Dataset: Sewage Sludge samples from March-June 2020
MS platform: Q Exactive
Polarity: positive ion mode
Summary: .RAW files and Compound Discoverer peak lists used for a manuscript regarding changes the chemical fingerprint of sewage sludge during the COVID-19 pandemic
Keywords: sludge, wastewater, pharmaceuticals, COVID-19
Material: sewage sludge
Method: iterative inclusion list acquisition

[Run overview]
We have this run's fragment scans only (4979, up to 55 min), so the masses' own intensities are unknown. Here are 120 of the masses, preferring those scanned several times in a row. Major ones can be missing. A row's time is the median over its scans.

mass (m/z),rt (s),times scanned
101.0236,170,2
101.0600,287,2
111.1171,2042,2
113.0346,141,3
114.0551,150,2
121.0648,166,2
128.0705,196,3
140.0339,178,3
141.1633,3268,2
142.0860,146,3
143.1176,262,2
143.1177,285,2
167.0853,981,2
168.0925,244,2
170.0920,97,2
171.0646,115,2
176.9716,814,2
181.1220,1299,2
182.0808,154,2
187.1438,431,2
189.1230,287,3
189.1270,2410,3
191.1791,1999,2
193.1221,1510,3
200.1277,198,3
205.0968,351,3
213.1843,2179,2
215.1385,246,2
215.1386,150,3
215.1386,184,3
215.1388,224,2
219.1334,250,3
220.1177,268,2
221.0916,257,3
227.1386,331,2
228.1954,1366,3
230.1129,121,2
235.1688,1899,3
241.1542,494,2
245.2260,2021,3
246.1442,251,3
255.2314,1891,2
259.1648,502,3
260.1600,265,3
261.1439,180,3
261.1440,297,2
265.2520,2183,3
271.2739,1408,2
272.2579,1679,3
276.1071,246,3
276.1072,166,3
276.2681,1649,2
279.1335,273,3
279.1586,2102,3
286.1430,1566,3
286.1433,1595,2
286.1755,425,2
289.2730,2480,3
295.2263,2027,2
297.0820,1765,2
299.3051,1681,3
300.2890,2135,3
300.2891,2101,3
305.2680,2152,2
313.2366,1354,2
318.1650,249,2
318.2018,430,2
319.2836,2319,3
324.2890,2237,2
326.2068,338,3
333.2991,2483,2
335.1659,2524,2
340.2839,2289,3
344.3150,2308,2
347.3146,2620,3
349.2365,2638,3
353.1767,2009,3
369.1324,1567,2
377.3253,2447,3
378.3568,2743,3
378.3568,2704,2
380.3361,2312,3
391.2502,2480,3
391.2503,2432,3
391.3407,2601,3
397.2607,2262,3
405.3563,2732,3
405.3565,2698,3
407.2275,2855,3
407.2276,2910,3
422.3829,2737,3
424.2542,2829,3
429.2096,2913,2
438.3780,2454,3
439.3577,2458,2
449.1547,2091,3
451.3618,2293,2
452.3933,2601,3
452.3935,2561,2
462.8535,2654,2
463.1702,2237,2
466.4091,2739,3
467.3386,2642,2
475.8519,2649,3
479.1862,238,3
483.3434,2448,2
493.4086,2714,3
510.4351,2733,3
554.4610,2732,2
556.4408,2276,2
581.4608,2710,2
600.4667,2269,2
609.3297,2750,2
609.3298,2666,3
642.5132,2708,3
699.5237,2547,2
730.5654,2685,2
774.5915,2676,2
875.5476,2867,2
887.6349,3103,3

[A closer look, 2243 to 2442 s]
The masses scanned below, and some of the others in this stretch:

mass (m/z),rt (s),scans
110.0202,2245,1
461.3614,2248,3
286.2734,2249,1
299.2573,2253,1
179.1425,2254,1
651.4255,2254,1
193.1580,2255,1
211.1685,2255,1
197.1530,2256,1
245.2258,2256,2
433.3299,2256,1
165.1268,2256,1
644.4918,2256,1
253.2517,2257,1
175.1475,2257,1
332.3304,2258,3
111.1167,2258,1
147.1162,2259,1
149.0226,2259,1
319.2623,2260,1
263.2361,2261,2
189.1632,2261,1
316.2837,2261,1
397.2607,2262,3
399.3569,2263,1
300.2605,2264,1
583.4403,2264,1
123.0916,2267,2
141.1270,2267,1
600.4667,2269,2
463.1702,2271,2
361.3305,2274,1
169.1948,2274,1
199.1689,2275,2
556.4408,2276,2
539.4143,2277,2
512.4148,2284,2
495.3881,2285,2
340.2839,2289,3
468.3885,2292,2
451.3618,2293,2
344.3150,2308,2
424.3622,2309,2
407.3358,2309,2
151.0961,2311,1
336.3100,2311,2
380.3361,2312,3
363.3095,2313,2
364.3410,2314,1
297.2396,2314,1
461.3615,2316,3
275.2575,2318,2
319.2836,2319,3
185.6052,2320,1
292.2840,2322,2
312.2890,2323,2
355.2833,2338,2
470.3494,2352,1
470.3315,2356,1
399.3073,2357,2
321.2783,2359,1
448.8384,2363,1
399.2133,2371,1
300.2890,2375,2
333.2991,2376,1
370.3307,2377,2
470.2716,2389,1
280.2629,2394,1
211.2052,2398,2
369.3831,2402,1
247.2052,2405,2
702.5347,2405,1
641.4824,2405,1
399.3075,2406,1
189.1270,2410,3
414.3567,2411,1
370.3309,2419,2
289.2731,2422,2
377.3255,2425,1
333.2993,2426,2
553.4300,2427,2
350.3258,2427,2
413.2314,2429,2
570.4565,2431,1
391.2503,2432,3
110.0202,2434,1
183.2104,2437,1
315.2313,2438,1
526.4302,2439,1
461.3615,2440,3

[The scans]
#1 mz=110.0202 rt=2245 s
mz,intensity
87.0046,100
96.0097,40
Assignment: Likely inorganic or metal-containing ion. (p = 0.92)

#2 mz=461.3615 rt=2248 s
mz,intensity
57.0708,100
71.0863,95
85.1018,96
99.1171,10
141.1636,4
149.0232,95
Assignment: Tentatively CC(C)CCCCCCCCOC(=O)c1ccccc1C(=O)OCCCCCCCC(C)C or a related isomer (C29H48O4, [M+H]+). (p = 0.51). Class: Benzene and substituted derivatives.
Candidates for C29H48O4 [M+H]+, with the chance of each: CC(C)CCCCCCCCOC(=O)c1ccccc1C(=O)OCCCCCCCC(C)C, p=0.16; 1-O-decyl 2-O-undecyl benzene-1,2-dicarboxylate, CCCCCCCCCCCOC(=O)c1ccccc1C(=O)OCCCCCCCCCC, p=0.08; CC(C)CCCCCCCCCCOC(=O)c1ccccc1C(=O)OCCCCCC(C)C, p=0.05; 1-O-decyl 2-O-(9-methyldecyl) benzene-1,2-dicarboxylate, CCCCCCCCCCOC(=O)c1ccccc1C(=O)OCCCCCCCCC(C)C, p=0.04; 2-O-(8-methylnonyl) 1-O-undecyl benzene-1,2-dicarboxylate, CCCCCCCCCCCOC(=O)c1ccccc1C(=O)OCCCCCCCC(C)C, p=0.03; none of these, p=0.64
Annotated peaks: m/z 149.0232 C8H5O3+; m/z 141.1636 C10H21+; m/z 99.1171 C7H15+; m/z 85.1018 C6H13+; m/z 71.0863 C5H11+; m/z 57.0708 C4H9+

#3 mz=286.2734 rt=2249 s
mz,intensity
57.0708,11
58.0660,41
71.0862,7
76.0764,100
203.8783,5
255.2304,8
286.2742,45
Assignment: Tentatively N-(2-hydroxypropyl)tetradecanamide, CCCCCCCCCCCCCC(=O)NCC(C)O or a related isomer (C17H35NO2, [M+H]+). (p = 0.52). Class: Fatty Acyls.
Candidates for C17H35NO2 [M+H]+, with the chance of each: N-(2-hydroxypropyl)tetradecanamide, CCCCCCCCCCCCCC(=O)NCC(C)O, p=0.35; none of these, p=0.65
Annotated peaks: m/z 286.2742 C17H36NO2+ precursor; m/z 76.0764 C3H10NO+; m/z 71.0862 C5H11+; m/z 58.0660 C3H8N+; m/z 57.0708 C4H9+

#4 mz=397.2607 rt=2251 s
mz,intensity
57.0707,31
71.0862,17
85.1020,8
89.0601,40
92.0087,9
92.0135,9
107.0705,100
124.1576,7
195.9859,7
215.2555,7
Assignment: Tentatively 2-(2-pentadecoxyethoxy)ethyl hydrogen sulfate, CCCCCCCCCCCCCCCOCCOCCOS(=O)(=O)O or a related isomer (C19H40O6S, [M+H]+). (p = 0.66). Class: Organic sulfuric acids and derivatives.
Annotated peaks: m/z 107.0705 C4H11O3+; m/z 89.0601 C4H9O2+; m/z 85.1020 C6H13+; m/z 71.0862 C5H11+; m/z 57.0707 C4H9+

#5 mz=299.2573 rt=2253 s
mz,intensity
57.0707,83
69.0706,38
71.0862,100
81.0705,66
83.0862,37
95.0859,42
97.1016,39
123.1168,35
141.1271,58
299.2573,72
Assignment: Likely formula C18H34O3 ([M+H]+, ion C18H35O3+). (p = 0.83). Class: Fatty Acyls.
Candidates for C18H34O3 [M+H]+, with the chance of each: 9-Oxooctadecanoic acid, CCCCCCCCCC(=O)CCCCCCCC(=O)O, p=0.46; 10-Oxooctadecanoic acid, CCCCCCCCC(=O)CCCCCCCCC(=O)O, p=0.05; FA 18:1+1O, CCCCCCCCC1OC1CCCCCCCC(=O)O, p=0.04; none of these, p=0.45
Annotated peaks: m/z 299.2573 C18H35O3+ precursor; m/z 141.1271 C9H17O+; m/z 123.1168 C9H15+; m/z 97.1016 C7H13+; m/z 95.0859 C7H11+; m/z 83.0862 C6H11+; m/z 81.0705 C6H9+; m/z 71.0862 C5H11+; m/z 69.0706 C5H9+; m/z 57.0707 C4H9+

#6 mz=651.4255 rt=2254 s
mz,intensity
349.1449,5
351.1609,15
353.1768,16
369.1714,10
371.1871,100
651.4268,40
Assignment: Formula candidates: C41H55N4O3+ 0.16.

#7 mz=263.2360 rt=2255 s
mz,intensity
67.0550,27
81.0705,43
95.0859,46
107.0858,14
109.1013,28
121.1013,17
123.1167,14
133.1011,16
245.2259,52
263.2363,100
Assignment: Composition C18H31O+; not identified further. (p = 1.00). Class: Fatty Acyls.
Annotated peaks: m/z 263.2363 C18H31O+ precursor; m/z 133.1011 C10H13+; m/z 123.1167 C9H15+; m/z 121.1013 C9H13+; m/z 109.1013 C8H13+; m/z 107.0858 C8H11+; m/z 95.0859 C7H11+; m/z 81.0705 C6H9+; m/z 67.0550 C5H7+

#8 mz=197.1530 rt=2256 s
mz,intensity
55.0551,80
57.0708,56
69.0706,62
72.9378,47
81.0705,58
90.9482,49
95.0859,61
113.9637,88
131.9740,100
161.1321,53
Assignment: Tentative composition C12H21O2+. (p = 0.69).
Annotated peaks: m/z 161.1321 C12H17+ (loss of 2 H2O); m/z 95.0859 C7H11+; m/z 81.0705 C6H9+; m/z 69.0706 C5H9+; m/z 57.0708 C4H9+; m/z 55.0551 C4H7+

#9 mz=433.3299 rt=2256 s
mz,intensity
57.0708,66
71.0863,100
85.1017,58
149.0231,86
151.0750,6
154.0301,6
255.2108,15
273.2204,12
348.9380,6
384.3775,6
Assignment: Likely formula C27H44O4 ([M+H]+, ion C27H45O4+). (p = 0.91). Class: Benzene and substituted derivatives.
Candidates for C27H44O4 [M+H]+, with the chance of each: CC(C)CCCCCCCOC(=O)c1ccccc1C(=O)OCCCCCCC(C)C, p=0.14; 2-O-decyl 1-O-nonyl benzene-1,2-dicarboxylate, CCCCCCCCCCOC(=O)c1ccccc1C(=O)OCCCCCCCCC, p=0.09; none of these, p=0.77
Annotated peaks: m/z 255.2108 C19H27+; m/z 151.0750 C9H11O2+; m/z 149.0231 C8H5O3+; m/z 85.1017 C6H13+; m/z 71.0863 C5H11+; m/z 57.0708 C4H9+

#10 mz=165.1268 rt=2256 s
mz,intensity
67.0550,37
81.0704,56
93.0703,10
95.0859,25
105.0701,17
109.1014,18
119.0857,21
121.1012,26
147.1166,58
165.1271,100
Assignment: Likely formula C11H16O ([M+H]+, ion C11H17O+). (p = 0.79). Class: Organooxygen compounds.
Candidates for C11H16O [M+H]+, with the chance of each: bicyclo[5.3.1]undec-7-en-2-one, O=C1CCCCC2=CCCC1C2, p=0.10; none of these, p=0.90
Annotated peaks: m/z 165.1271 C11H17O+ precursor; m/z 147.1166 C11H15+ (loss of H2O); m/z 121.1012 C9H13+ (loss of C2H4O); m/z 119.0857 C9H11+ (loss of C2H6O); m/z 109.1014 C8H13+ (loss of C3H4O); m/z 105.0701 C8H9+ (loss of C3H8O); m/z 95.0859 C7H11+ (loss of C4H6O); m/z 93.0703 C7H9+ (loss of C4H8O); m/z 81.0704 C6H9+ (loss of C5H8O); m/z 67.0550 C5H7+ (loss of C6H10O)

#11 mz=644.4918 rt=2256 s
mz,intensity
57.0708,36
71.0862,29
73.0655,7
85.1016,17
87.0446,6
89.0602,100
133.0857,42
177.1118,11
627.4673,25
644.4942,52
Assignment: Tentatively CCCCCCCCCCCCOCCOCCOCCOCCOCCOCCOCCOCCOCCOCCO or a related isomer (C32H66O11, [M+NH4]+). (p = 0.52). Class: Organooxygen compounds.
Annotated peaks: m/z 644.4942 C32H70NO11+ precursor; m/z 177.1118 C8H17O4+; m/z 133.0857 C6H13O3+; m/z 89.0602 C4H9O2+; m/z 87.0446 C4H7O2+; m/z 85.1016 C6H13+; m/z 73.0655 C4H9O+; m/z 71.0862 C5H11+; m/z 57.0708 C4H9+

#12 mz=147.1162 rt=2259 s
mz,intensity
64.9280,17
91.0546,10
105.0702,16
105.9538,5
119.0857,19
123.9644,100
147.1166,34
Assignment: Elutes with scan 10, and together they fit one molecule, C11H16O, as [M+H]+ there and [M+H-H2O]+ here. So this ion is probably C11H15+.

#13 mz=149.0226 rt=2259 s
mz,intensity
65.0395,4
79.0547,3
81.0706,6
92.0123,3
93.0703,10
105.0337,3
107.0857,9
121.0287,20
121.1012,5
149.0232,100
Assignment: Composition C8H5O3+; not identified further. May be an in-source fragment.

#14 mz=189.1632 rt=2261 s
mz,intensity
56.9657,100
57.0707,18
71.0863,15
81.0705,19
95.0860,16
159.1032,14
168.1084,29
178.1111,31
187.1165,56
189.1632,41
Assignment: Composition C14H21+; not identified further. May be an in-source fragment. Much of the strong signal is not assigned to this ion.

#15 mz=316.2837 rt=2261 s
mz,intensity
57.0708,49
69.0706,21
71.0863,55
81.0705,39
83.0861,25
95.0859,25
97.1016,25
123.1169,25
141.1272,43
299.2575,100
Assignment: Likely formula C18H34O3 ([M+NH4]+, ion C18H38NO3+). (p = 0.98). Class: Fatty Acyls.
Annotated peaks: m/z 141.1272 C9H17O+; m/z 123.1169 C9H15+; m/z 97.1016 C7H13+; m/z 95.0859 C7H11+; m/z 83.0861 C6H11+; m/z 81.0705 C6H9+; m/z 71.0863 C5H11+; m/z 69.0706 C5H9+; m/z 57.0708 C4H9+

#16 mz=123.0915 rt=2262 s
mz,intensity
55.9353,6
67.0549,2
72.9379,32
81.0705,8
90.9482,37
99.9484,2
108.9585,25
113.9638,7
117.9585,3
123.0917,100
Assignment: Likely inorganic or metal-containing ion. This scan alone may not settle the call. (p = 0.78)

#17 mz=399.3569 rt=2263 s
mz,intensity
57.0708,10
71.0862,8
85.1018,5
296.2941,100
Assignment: Composition C23H47N2O3+; not identified further.

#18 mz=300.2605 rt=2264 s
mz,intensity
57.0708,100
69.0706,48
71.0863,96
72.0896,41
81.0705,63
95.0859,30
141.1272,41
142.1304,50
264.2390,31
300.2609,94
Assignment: Likely formula C18H34O3 ([M+H]+, ion C18H35O3+). (p = 0.77) Class: Fatty Acyls. The selected precursor is its M+1 isotope peak.

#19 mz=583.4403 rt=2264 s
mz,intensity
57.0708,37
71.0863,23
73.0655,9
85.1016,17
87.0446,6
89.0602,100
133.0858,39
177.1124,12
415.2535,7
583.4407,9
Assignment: Likely Polidocanol, CCCCCCCCCCCCOCCOCCOCCOCCOCCOCCOCCOCCOCCO or a close isomer (C30H62O10, [M+H]+). (p = 0.86). Class: Organooxygen compounds.
Annotated peaks: m/z 583.4407 C30H63O10+ precursor; m/z 177.1124 C8H17O4+; m/z 133.0858 C6H13O3+; m/z 89.0602 C4H9O2+; m/z 87.0446 C4H7O2+; m/z 85.1016 C6H13+; m/z 73.0655 C4H9O+; m/z 71.0863 C5H11+; m/z 57.0708 C4H9+

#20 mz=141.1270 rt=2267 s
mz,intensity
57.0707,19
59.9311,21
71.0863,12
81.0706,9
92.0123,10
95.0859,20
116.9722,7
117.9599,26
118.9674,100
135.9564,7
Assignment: Tentative composition C9H17O+. Much of the strong signal is not assigned to this ion.

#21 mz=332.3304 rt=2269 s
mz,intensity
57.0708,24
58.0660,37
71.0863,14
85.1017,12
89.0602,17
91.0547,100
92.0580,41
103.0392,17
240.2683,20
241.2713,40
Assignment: Likely Benzyl-dimethyl-tetradecylammonium, CCCCCCCCCCCCCC[N+](C)(C)Cc1ccccc1 or a close isomer (C23H42N, [M]+). (p = 0.80). Class: Benzene and substituted derivatives.
Annotated peaks: m/z 240.2683 C16H34N+ (loss of C7H8); m/z 91.0547 C7H7+; m/z 85.1017 C6H13+; m/z 71.0863 C5H11+; m/z 58.0660 C3H8N+; m/z 57.0708 C4H9+

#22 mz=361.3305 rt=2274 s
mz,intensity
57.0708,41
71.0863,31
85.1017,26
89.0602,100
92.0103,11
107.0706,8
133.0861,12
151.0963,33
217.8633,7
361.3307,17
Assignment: Tentatively 2-[2-(2-pentadecoxyethoxy)ethoxy]ethanol, CCCCCCCCCCCCCCCOCCOCCOCCO or a related isomer (C21H44O4, [M+H]+). (p = 0.52). Class: Organooxygen compounds.
Candidates for C21H44O4 [M+H]+, with the chance of each: 2-[2-(2-pentadecoxyethoxy)ethoxy]ethanol, CCCCCCCCCCCCCCCOCCOCCOCCO, p=0.38; none of these, p=0.62
Annotated peaks: m/z 361.3307 C21H45O4+ precursor; m/z 151.0963 C6H15O4+; m/z 107.0706 C4H11O3+; m/z 85.1017 C6H13+; m/z 71.0863 C5H11+; m/z 57.0708 C4H9+

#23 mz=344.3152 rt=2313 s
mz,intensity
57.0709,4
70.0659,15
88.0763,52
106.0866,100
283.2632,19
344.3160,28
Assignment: Likely N,N-bis(2-hydroxyethyl)hexadecanamide, CCCCCCCCCCCCCCCC(=O)N(CCO)CCO or a close isomer (C20H41NO3, [M+H]+). (p = 0.76). Class: Fatty Acyls.
Annotated peaks: m/z 344.3160 C20H42NO3+ precursor; m/z 283.2632 C18H35O2+ (loss of C2H7NO); m/z 106.0866 C4H12NO2+; m/z 88.0763 C4H10NO+; m/z 70.0659 C4H8N+; m/z 57.0709 C4H9+

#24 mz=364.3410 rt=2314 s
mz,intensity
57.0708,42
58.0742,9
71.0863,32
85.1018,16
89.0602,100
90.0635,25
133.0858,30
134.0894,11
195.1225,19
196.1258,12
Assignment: Tentatively 2-[2-(2-tetradecoxyethoxy)ethoxy]ethanol, CCCCCCCCCCCCCCOCCOCCOCCO or a related isomer (C20H42O4, [M+NH4]+). (p = 0.54). Class: Organooxygen compounds.
Annotated peaks: m/z 85.1018 C6H13+; m/z 71.0863 C5H11+; m/z 57.0708 C4H9+

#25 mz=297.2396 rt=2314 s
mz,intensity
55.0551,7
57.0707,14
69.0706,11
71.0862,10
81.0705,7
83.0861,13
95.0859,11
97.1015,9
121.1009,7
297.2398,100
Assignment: Likely 2-(2-dodecoxyethoxy)ethanol, CCCCCCCCCCCCOCCOCCO or a close isomer (C16H34O3, [M+Na]+). (p = 0.73). Class: Organooxygen compounds. Another ion of the same compound would help confirm this.
Annotated peaks: m/z 297.2398 C16H34NaO3+ precursor; m/z 121.1009 C9H13+; m/z 97.1015 C7H13+; m/z 95.0859 C7H11+; m/z 83.0861 C6H11+; m/z 81.0705 C6H9+; m/z 71.0862 C5H11+; m/z 69.0706 C5H9+; m/z 57.0707 C4H9+; m/z 55.0551 C4H7+

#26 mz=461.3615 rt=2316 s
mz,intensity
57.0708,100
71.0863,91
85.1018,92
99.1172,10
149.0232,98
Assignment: Tentatively CC(C)CCCCCCCCOC(=O)c1ccccc1C(=O)OCCCCCCCC(C)C or a related isomer (C29H48O4, [M+H]+). (p = 0.51). Class: Benzene and substituted derivatives.
Candidates for C29H48O4 [M+H]+, with the chance of each: CC(C)CCCCCCCCOC(=O)c1ccccc1C(=O)OCCCCCCCC(C)C, p=0.16; 1-O-decyl 2-O-undecyl benzene-1,2-dicarboxylate, CCCCCCCCCCCOC(=O)c1ccccc1C(=O)OCCCCCCCCCC, p=0.08; CC(C)CCCCCCCCCCOC(=O)c1ccccc1C(=O)OCCCCCC(C)C, p=0.05; 1-O-decyl 2-O-(9-methyldecyl) benzene-1,2-dicarboxylate, CCCCCCCCCCOC(=O)c1ccccc1C(=O)OCCCCCCCCC(C)C, p=0.04; 2-O-(8-methylnonyl) 1-O-undecyl benzene-1,2-dicarboxylate, CCCCCCCCCCCOC(=O)c1ccccc1C(=O)OCCCCCCCC(C)C, p=0.03; none of these, p=0.64
Annotated peaks: m/z 149.0232 C8H5O3+; m/z 99.1172 C7H15+; m/z 85.1018 C6H13+; m/z 71.0863 C5H11+; m/z 57.0708 C4H9+

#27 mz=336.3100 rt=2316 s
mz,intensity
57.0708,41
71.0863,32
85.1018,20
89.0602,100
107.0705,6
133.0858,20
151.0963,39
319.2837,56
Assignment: Likely Triethylene Glycol Monododecyl Ether, CCCCCCCCCCCCOCCOCCOCCO or a close isomer (C18H38O4, [M+NH4]+). (p = 0.79). Class: Organooxygen compounds.
Annotated peaks: m/z 151.0963 C6H15O4+; m/z 107.0705 C4H11O3+; m/z 85.1018 C6H13+; m/z 71.0863 C5H11+; m/z 57.0708 C4H9+

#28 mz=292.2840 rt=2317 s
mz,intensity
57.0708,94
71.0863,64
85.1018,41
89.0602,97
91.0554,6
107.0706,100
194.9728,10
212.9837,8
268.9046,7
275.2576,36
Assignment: Tentatively 2-(2-dodecoxyethoxy)ethanol, CCCCCCCCCCCCOCCOCCO or a related isomer (C16H34O3, [M+NH4]+). (p = 0.68). Class: Organooxygen compounds.
Annotated peaks: m/z 107.0706 C4H11O3+; m/z 85.1018 C6H13+; m/z 71.0863 C5H11+; m/z 57.0708 C4H9+

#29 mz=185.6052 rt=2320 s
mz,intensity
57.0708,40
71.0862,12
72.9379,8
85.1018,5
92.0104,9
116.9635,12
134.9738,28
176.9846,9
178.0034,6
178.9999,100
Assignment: Unknown.

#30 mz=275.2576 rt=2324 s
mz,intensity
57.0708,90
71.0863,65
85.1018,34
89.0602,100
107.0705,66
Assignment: Appears at about the same time as scan 28, and the two masses fit one molecule, C16H34O3, as [M+NH4]+ there and [M+H]+ here. Likely 2-(2-dodecoxyethoxy)ethanol, CCCCCCCCCCCCOCCOCCO or a close isomer (C16H34O3, [M+H]+). (p = 0.77). Class: Organooxygen compounds.
Annotated peaks: m/z 107.0705 C4H11O3+; m/z 85.1018 C6H13+; m/z 71.0863 C5H11+; m/z 57.0708 C4H9+

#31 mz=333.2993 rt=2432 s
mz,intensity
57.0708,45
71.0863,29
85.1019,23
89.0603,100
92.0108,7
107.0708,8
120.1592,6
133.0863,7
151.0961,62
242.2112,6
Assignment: Tentatively 2-[2-(2-tridecoxyethoxy)ethoxy]ethanol, CCCCCCCCCCCCCOCCOCCOCCO or a related isomer (C19H40O4, [M+H]+). (p = 0.63). Class: Organooxygen compounds.
Annotated peaks: m/z 151.0961 C6H15O4+; m/z 107.0708 C4H11O3+; m/z 85.1019 C6H13+; m/z 71.0863 C5H11+; m/z 57.0708 C4H9+

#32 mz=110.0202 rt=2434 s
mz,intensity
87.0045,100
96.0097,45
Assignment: Likely inorganic or metal-containing ion. (p = 0.92)

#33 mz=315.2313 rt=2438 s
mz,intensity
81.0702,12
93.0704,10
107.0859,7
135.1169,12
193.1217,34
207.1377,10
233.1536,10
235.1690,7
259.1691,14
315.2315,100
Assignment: Likely formula C21H30O2 ([M+H]+, ion C21H31O2+). (p = 0.90).
Candidates for C21H30O2 [M+H]+, with the chance of each: delta9-Tetrahydrocannabinol, CCCCCc1cc(O)c2c(c1)OC(C)(C)C1CCC(C)=CC21, p=0.10; Cannabidiol, C=C(C)C1CCC(C)=CC1c1c(O)cc(CCCCC)cc1O, p=0.10; Isotetrahydrocannabinol, C=C(C)C1CCC2(C)CC1c1c(O)cc(CCCCC)cc1O2, p=0.04; C=C(C)C1CCC=C(C)C1c1c(O)cc(CCCCC)cc1O, p=0.04; CC=CC1CCC(C)=CC1c1c(O)cc(CCCCC)cc1O, p=0.04; none of these, p=0.68
Annotated peaks: m/z 315.2315 C21H31O2+ precursor; m/z 259.1691 C17H23O2+ (loss of C4H8); m/z 235.1690 C15H23O2+ (loss of C6H8); m/z 233.1536 C15H21O2+ (loss of C6H10); m/z 207.1377 C13H19O2+; m/z 135.1169 C10H15+; m/z 107.0859 C8H11+; m/z 93.0704 C7H9+; m/z 81.0702 C6H9+

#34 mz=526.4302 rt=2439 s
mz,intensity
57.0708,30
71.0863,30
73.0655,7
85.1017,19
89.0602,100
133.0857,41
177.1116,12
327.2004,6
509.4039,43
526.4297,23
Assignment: Tentatively CCCCCCCCCCCCCOCCOCCOCCOCCOCCOCCOCCO or a related isomer (C27H56O8, [M+NH4]+). (p = 0.68). Class: Organooxygen compounds.
Annotated peaks: m/z 526.4297 C27H60NO8+ precursor; m/z 85.1017 C6H13+; m/z 73.0655 C4H9O+; m/z 71.0863 C5H11+; m/z 57.0708 C4H9+

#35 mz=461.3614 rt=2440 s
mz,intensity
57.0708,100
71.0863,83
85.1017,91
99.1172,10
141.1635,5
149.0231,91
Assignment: Tentatively CC(C)CCCCCCCCOC(=O)c1ccccc1C(=O)OCCCCCCCC(C)C or a related isomer (C29H48O4, [M+H]+). (p = 0.51). Class: Benzene and substituted derivatives.
Candidates for C29H48O4 [M+H]+, with the chance of each: CC(C)CCCCCCCCOC(=O)c1ccccc1C(=O)OCCCCCCCC(C)C, p=0.16; 1-O-decyl 2-O-undecyl benzene-1,2-dicarboxylate, CCCCCCCCCCCOC(=O)c1ccccc1C(=O)OCCCCCCCCCC, p=0.08; CC(C)CCCCCCCCCCOC(=O)c1ccccc1C(=O)OCCCCCC(C)C, p=0.05; 1-O-decyl 2-O-(9-methyldecyl) benzene-1,2-dicarboxylate, CCCCCCCCCCOC(=O)c1ccccc1C(=O)OCCCCCCCCC(C)C, p=0.04; 2-O-(8-methylnonyl) 1-O-undecyl benzene-1,2-dicarboxylate, CCCCCCCCCCCOC(=O)c1ccccc1C(=O)OCCCCCCCC(C)C, p=0.03; none of these, p=0.64
Annotated peaks: m/z 149.0231 C8H5O3+; m/z 141.1635 C10H21+; m/z 99.1172 C7H15+; m/z 85.1017 C6H13+; m/z 71.0863 C5H11+; m/z 57.0708 C4H9+

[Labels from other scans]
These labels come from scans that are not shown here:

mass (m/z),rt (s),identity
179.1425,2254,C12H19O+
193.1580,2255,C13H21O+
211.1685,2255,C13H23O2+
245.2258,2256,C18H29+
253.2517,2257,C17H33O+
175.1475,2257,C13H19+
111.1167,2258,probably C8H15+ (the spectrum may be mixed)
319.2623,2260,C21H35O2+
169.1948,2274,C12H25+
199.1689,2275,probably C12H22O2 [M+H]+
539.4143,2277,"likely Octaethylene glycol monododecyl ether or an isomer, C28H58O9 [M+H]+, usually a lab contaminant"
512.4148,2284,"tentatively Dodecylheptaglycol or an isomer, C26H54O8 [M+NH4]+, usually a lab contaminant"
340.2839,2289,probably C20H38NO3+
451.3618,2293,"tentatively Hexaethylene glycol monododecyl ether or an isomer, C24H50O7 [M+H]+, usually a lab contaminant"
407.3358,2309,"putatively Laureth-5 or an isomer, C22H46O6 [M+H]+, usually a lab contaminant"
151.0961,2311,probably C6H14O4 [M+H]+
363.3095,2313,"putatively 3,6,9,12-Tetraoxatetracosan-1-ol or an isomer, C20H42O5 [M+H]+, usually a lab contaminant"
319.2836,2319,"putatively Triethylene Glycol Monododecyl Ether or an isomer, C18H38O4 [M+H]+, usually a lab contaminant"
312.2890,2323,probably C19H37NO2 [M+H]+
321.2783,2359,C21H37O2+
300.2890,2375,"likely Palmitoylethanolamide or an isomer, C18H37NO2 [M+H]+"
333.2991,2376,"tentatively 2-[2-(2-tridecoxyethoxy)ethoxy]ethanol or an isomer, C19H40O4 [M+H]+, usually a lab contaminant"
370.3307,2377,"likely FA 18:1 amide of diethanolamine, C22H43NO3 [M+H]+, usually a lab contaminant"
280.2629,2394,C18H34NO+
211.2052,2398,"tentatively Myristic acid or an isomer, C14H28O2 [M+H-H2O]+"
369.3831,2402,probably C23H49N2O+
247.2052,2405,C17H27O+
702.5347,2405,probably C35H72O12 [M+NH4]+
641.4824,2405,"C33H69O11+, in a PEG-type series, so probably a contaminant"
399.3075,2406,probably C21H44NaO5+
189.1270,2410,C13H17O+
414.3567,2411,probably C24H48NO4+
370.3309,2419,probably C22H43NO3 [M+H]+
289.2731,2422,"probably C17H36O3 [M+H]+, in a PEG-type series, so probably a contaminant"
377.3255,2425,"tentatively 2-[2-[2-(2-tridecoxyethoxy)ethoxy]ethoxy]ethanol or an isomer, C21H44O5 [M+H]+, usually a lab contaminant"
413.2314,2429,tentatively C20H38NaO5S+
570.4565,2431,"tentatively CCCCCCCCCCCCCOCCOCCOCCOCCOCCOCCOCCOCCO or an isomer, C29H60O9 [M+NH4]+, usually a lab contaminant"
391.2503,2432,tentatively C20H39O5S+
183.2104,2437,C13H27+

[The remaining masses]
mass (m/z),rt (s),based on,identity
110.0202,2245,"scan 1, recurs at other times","probably an inorganic or metal-containing ion (perhaps background, or a peak's tail)"
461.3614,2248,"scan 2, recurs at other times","tentatively CC(C)CCCCCCCCOC(=O)c1ccccc1C(=O)OCCCCCCCC(C)C or an isomer, C29H48O4 [M+H]+, usually a lab contaminant (perhaps background, or a peak's tail)"
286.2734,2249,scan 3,"tentatively N-(2-hydroxypropyl)tetradecanamide or an isomer, C17H35NO2 [M+H]+, usually a lab contaminant"
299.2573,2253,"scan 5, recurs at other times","probably C18H34O3 [M+H]+ (perhaps background, or a peak's tail)"
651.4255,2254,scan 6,no label
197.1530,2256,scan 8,tentatively C12H21O2+
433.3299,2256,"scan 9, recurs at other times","probably C27H44O4 [M+H]+ (perhaps background, or a peak's tail)"
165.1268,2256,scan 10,probably C11H16O [M+H]+
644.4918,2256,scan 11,"tentatively CCCCCCCCCCCCOCCOCCOCCOCCOCCOCCOCCOCCOCCOCCO or an isomer, C32H66O11 [M+NH4]+, usually a lab contaminant"
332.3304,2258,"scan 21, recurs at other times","likely Benzyl-dimethyl-tetradecylammonium or an isomer, C23H42N [M]+, usually a lab contaminant (perhaps background, or a peak's tail)"
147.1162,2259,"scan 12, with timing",probably [M+H-H2O]+ of the molecule that gives 165.1268 (C11H16O)
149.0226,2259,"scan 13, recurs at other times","probably C8H5O3+ (perhaps background, or a peak's tail)"
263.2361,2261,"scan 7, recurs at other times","C18H31O+ (perhaps background, or a peak's tail)"
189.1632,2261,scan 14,probably C14H21+ (the spectrum may be mixed)
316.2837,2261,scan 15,probably C18H34O3 [M+NH4]+
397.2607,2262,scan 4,"tentatively 2-(2-pentadecoxyethoxy)ethyl hydrogen sulfate or an isomer, C19H40O6S [M+H]+, usually a lab contaminant"
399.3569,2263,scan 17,probably C23H47N2O3+
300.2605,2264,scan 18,perhaps an isotope peak of C18H35O3+
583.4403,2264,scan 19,"likely Polidocanol or an isomer, C30H62O10 [M+H]+, usually a lab contaminant"
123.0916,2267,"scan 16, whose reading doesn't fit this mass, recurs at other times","no label (perhaps background, or a peak's tail)"
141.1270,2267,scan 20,tentatively C9H17O+ (the spectrum may be mixed)
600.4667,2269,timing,"probably [M+NH4]+ of the molecule that gives 583.4403 (likely Polidocanol or an isomer), usually a lab contaminant"
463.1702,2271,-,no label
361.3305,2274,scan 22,"tentatively 2-[2-(2-pentadecoxyethoxy)ethoxy]ethanol or an isomer, C21H44O4 [M+H]+, usually a lab contaminant"
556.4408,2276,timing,"probably [M+NH4]+ of the molecule that gives 539.4143 (likely Octaethylene glycol monododecyl ether or an isomer), usually a lab contaminant"
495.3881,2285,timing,"probably [M+H]+ of the molecule that gives 512.4148 (tentatively Dodecylheptaglycol or an isomer), usually a lab contaminant"
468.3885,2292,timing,"probably [M+NH4]+ of the molecule that gives 451.3618 (tentatively Hexaethylene glycol monododecyl ether or an isomer), usually a lab contaminant"
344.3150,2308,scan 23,"likely N,N-bis(2-hydroxyethyl)hexadecanamide or an isomer, C20H41NO3 [M+H]+, usually a lab contaminant"
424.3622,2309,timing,"probably [M+NH4]+ of the molecule that gives 407.3358 (putatively Laureth-5 or an isomer), usually a lab contaminant"
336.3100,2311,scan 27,"likely Triethylene Glycol Monododecyl Ether or an isomer, C18H38O4 [M+NH4]+, usually a lab contaminant"
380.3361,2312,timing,"probably [M+NH4]+ of the molecule that gives 363.3095 (putatively 3,6,9,12-Tetraoxatetracosan-1-ol or an isomer), usually a lab contaminant"
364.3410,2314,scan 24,"tentatively 2-[2-(2-tetradecoxyethoxy)ethoxy]ethanol or an isomer, C20H42O4 [M+NH4]+, usually a lab contaminant"
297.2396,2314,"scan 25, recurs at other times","likely 2-(2-dodecoxyethoxy)ethanol or an isomer, C16H34O3 [M+Na]+, usually a lab contaminant (perhaps background, or a peak's tail)"
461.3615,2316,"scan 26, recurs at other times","tentatively CC(C)CCCCCCCCOC(=O)c1ccccc1C(=O)OCCCCCCCC(C)C or an isomer, C29H48O4 [M+H]+, usually a lab contaminant (perhaps background, or a peak's tail)"
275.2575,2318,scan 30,"likely 2-(2-dodecoxyethoxy)ethanol or an isomer, C16H34O3 [M+H]+, usually a lab contaminant"
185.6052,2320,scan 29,no label
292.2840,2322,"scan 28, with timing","probably [M+NH4]+ of the molecule that gives 275.2575 (likely 2-(2-dodecoxyethoxy)ethanol or an isomer), usually a lab contaminant"
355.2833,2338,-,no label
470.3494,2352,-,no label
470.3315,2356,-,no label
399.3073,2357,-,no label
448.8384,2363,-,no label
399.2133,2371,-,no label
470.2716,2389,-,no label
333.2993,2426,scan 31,"tentatively 2-[2-(2-tridecoxyethoxy)ethoxy]ethanol or an isomer, C19H40O4 [M+H]+, usually a lab contaminant"
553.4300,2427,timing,"probably [M+H]+ of the molecule that gives 570.4565 (tentatively CCCCCCCCCCCCCOCCOCCOCCOCCOCCOCCOCCOCCO or an isomer), usually a lab contaminant"
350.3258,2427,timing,"probably [M+NH4]+ of the molecule that gives 333.2993 (tentatively 2-[2-(2-tridecoxyethoxy)ethoxy]ethanol or an isomer), usually a lab contaminant"
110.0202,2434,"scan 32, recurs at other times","probably an inorganic or metal-containing ion (perhaps background, or a peak's tail)"
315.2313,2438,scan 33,probably C21H30O2 [M+H]+
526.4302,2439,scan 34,"tentatively CCCCCCCCCCCCCOCCOCCOCCOCCOCCOCCOCCO or an isomer, C27H56O8 [M+NH4]+, usually a lab contaminant"
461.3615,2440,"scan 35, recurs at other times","tentatively CC(C)CCCCCCCCOC(=O)c1ccccc1C(=O)OCCCCCCCC(C)C or an isomer, C29H48O4 [M+H]+, usually a lab contaminant (perhaps background, or a peak's tail)"

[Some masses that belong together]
- At 2256 s, 2 masses probably come from one molecule, C11H16O: 165.1268 [M+H]+ and 147.1162 [M+H-H2O]+.
- At 2264 s, 2 masses probably come from one molecule, likely Polidocanol or an isomer (C30H62O10), usually a lab contaminant: 583.4403 [M+H]+ and 600.4667 [M+NH4]+.
- At 2277 s, 2 masses probably come from one molecule, likely Octaethylene glycol monododecyl ether or an isomer (C28H58O9), usually a lab contaminant: 539.4143 [M+H]+ and 556.4408 [M+NH4]+.
- At 2284 s, 2 masses probably come from one molecule, tentatively Dodecylheptaglycol or an isomer (C26H54O8), usually a lab contaminant: 512.4148 [M+NH4]+ and 495.3881 [M+H]+.
- At 2293 s, 2 masses probably come from one molecule, tentatively Hexaethylene glycol monododecyl ether or an isomer (C24H50O7), usually a lab contaminant: 451.3618 [M+H]+ and 468.3885 [M+NH4]+.
- At 2309 s, 2 masses probably come from one molecule, putatively Laureth-5 or an isomer (C22H46O6), usually a lab contaminant: 407.3358 [M+H]+ and 424.3622 [M+NH4]+.
- At 2313 s, 2 masses probably come from one molecule, putatively 3,6,9,12-Tetraoxatetracosan-1-ol or an isomer (C20H42O5), usually a lab contaminant: 363.3095 [M+H]+ and 380.3361 [M+NH4]+.
- At 2318 s, 2 masses probably come from one molecule, likely 2-(2-dodecoxyethoxy)ethanol or an isomer (C16H34O3), usually a lab contaminant: 275.2575 [M+H]+ and 292.2840 [M+NH4]+.
- At 2426 s, 2 masses probably come from one molecule, tentatively 2-[2-(2-tridecoxyethoxy)ethoxy]ethanol or an isomer (C19H40O4), usually a lab contaminant: 333.2993 [M+H]+ and 350.3258 [M+NH4]+.
- At 2431 s, 2 masses probably come from one molecule, tentatively CCCCCCCCCCCCCOCCOCCOCCOCCOCCOCCOCCOCCO or an isomer (C29H60O9), usually a lab contaminant: 570.4565 [M+NH4]+ and 553.4300 [M+H]+.